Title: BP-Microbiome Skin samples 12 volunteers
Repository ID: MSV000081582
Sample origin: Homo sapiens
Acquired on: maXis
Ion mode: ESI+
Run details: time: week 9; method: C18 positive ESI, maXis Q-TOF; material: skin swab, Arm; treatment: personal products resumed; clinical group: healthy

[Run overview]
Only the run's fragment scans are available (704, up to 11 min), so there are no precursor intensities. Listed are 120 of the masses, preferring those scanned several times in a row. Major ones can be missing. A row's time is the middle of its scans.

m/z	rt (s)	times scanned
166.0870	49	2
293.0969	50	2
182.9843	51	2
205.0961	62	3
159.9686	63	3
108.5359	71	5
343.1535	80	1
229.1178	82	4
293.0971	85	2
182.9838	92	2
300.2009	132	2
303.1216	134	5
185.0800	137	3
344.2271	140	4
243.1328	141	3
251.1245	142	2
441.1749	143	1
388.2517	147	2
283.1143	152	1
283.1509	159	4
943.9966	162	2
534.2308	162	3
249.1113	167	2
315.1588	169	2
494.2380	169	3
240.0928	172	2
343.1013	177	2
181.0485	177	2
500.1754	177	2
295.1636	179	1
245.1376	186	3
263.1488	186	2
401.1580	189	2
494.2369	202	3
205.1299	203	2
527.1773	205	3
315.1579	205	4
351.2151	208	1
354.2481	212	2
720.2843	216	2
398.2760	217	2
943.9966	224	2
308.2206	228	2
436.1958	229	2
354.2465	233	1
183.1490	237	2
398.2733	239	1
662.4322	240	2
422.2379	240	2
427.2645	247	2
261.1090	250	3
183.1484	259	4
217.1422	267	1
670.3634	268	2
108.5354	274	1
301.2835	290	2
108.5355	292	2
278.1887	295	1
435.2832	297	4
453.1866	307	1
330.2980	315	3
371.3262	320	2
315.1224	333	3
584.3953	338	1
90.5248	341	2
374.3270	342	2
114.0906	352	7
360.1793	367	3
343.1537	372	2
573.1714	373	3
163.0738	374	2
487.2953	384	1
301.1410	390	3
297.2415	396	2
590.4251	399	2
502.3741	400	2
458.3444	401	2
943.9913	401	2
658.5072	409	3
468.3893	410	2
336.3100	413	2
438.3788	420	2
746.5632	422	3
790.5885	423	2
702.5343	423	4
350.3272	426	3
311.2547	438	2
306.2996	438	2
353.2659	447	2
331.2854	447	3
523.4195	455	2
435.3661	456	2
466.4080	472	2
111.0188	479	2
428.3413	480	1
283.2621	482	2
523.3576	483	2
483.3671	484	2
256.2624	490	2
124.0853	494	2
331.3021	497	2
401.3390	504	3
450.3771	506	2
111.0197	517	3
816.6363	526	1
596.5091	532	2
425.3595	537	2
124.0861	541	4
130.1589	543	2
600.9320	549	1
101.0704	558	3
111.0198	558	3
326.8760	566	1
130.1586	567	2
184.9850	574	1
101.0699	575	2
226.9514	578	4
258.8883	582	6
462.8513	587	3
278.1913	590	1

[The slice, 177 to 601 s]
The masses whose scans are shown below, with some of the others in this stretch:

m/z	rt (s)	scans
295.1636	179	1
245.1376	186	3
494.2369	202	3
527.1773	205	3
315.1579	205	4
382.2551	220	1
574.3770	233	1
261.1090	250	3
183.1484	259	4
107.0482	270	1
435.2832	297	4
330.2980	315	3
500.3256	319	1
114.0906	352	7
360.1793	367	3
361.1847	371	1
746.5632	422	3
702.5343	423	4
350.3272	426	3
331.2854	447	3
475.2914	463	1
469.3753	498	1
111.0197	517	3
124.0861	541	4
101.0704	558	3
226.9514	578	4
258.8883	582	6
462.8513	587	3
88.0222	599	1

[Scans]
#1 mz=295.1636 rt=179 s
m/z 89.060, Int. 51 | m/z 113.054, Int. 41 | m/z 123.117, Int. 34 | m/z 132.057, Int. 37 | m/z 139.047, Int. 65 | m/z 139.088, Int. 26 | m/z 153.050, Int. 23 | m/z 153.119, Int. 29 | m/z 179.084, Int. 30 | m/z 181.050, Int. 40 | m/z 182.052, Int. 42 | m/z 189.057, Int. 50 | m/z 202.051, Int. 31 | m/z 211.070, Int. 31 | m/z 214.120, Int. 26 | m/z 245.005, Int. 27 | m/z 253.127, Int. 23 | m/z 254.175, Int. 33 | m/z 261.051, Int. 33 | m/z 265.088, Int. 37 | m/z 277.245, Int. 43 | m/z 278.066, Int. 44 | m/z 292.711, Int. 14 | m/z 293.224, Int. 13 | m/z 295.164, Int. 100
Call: Fragments with one fitting formula: 123.117 C9H15+, 89.060 C4H9O2+. Often a marker: 89.060 (polyethylene glycol unit); isomers are possible. No confident formula. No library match.

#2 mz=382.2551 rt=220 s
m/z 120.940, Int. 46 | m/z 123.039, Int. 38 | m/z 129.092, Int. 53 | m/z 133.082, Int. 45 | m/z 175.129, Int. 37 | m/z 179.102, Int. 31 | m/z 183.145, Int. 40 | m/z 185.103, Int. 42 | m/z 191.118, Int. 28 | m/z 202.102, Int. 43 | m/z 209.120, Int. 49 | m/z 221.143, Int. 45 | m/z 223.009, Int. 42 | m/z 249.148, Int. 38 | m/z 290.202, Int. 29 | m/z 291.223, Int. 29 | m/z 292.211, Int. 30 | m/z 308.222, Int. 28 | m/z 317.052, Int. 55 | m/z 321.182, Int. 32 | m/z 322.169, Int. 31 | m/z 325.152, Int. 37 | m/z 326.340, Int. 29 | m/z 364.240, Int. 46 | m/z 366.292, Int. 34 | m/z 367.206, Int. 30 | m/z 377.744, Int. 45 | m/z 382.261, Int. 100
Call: Fragments with one fitting formula: 129.092 C7H13O2+. No confident formula. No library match.

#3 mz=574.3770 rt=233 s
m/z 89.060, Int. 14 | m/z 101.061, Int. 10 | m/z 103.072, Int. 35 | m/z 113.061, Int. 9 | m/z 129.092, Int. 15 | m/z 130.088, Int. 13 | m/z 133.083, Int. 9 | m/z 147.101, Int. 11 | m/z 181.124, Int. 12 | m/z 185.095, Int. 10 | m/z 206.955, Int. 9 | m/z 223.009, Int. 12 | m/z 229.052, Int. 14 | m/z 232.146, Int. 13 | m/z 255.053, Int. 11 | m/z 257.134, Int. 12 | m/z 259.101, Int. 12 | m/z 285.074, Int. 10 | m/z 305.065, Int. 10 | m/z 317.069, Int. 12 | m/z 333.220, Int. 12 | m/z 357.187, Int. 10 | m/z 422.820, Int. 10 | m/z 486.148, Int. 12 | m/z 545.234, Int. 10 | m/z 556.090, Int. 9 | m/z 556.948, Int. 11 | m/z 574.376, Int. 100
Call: Fragments with one fitting formula: 129.092 C7H13O2+, 113.061 C6H9O2+, 101.061 C5H9O2+, 89.060 C4H9O2+. Often a marker: 89.060 (polyethylene glycol unit); isomers are possible. No confident formula. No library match.

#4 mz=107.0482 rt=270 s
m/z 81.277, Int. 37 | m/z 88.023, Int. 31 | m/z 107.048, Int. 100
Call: Best ion formula, uncertain: C7H7O+. Possibly formed in the source.

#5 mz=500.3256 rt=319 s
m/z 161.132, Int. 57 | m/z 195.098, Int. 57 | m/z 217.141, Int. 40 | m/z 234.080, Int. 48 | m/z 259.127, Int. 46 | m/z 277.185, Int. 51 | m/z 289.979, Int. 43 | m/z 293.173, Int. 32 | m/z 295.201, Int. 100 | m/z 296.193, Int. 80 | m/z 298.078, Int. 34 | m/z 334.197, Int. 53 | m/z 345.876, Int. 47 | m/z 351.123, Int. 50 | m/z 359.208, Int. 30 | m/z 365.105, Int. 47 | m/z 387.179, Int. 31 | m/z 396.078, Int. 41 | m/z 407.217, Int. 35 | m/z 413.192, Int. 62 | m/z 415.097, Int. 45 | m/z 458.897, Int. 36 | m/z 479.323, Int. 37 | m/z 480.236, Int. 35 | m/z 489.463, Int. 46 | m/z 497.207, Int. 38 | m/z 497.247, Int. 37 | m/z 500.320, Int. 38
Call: Fragments with one fitting formula: 161.132 C12H17+. No confident formula. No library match.

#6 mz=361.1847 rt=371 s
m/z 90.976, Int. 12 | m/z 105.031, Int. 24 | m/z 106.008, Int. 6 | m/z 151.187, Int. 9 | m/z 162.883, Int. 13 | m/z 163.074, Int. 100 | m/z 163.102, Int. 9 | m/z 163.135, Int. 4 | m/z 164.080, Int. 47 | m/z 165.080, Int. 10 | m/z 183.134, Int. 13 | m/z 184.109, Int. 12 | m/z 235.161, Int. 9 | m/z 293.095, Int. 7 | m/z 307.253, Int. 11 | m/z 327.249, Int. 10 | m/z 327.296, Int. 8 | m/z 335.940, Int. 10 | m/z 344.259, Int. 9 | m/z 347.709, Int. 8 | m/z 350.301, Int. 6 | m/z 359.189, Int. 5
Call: Best ion formula, uncertain: C20H26NO5+. The selected precursor is its M+1 isotope peak.

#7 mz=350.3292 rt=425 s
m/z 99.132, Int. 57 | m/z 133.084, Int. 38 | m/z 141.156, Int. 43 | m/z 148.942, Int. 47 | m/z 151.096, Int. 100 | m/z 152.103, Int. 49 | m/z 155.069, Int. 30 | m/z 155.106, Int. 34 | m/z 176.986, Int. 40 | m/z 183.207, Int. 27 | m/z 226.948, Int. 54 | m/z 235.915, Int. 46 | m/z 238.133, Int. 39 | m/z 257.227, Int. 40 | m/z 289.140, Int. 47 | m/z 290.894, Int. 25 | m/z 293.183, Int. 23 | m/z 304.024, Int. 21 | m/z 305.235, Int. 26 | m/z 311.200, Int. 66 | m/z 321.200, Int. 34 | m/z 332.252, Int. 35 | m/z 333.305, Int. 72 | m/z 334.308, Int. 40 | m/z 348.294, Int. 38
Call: Best ion formula, uncertain: C19H44NO4+. A better scan would help confirm this. Some main peaks are unassigned, so the spectrum may be mixed.

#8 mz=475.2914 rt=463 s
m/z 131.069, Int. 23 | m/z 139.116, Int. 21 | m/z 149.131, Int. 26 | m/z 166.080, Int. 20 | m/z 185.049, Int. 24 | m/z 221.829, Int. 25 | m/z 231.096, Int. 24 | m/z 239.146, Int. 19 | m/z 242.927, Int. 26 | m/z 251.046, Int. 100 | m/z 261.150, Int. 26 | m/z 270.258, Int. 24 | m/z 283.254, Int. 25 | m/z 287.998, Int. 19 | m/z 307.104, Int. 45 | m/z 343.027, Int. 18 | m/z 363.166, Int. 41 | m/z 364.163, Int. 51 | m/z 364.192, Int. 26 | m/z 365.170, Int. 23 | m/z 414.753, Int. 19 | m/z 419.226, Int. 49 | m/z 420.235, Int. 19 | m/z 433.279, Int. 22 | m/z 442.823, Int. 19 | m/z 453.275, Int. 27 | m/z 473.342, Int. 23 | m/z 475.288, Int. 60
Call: Precursor loses C2H2O to 433.279, C4H8 to 419.226. No confident formula. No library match.

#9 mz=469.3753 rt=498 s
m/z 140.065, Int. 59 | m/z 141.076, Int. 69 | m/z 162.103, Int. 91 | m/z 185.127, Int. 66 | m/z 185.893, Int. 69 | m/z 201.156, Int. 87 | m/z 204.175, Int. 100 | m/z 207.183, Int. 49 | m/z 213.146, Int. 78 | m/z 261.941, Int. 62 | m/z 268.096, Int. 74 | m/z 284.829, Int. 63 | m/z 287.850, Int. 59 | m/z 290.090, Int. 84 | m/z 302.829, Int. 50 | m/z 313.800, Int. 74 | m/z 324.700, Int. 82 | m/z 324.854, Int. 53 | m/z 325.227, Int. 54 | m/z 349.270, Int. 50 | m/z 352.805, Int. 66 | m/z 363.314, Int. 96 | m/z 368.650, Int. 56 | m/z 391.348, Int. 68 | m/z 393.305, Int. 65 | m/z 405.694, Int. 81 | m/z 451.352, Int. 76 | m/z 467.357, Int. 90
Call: Fragments with one fitting formula: 141.076 C5H9N4O+. No confident formula. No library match.

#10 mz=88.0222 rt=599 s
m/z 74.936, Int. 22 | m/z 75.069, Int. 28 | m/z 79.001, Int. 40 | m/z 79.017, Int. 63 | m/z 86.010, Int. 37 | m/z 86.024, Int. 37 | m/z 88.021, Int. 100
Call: The ion is C3H6NS+. A better scan would help confirm this. Some main peaks are unassigned, so the spectrum may be mixed.

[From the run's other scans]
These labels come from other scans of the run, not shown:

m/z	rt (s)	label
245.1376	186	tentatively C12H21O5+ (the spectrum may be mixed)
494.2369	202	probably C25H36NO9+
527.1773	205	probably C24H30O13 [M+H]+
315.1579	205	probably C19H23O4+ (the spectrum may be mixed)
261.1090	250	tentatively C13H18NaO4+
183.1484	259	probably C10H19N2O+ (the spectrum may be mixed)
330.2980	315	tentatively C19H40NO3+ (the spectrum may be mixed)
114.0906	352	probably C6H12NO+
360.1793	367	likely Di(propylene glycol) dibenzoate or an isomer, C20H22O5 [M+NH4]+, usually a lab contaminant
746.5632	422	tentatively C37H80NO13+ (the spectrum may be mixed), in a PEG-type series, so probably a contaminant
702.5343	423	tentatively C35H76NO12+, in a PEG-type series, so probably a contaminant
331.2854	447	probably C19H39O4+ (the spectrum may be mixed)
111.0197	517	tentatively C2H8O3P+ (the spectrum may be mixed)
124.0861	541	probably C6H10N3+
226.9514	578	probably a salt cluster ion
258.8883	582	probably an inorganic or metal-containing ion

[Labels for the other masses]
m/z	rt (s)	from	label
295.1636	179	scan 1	no label
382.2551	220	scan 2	no label
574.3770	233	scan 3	no label
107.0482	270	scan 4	tentatively C7H7O+
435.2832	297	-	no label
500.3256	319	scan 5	no label
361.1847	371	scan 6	perhaps an isotope peak of C20H26NO5+
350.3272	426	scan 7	tentatively C19H44NO4+ (the spectrum may be mixed)
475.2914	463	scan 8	no label
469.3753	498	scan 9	no label
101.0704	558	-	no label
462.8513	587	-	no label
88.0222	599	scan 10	probably C3H6NS+ (the spectrum may be mixed)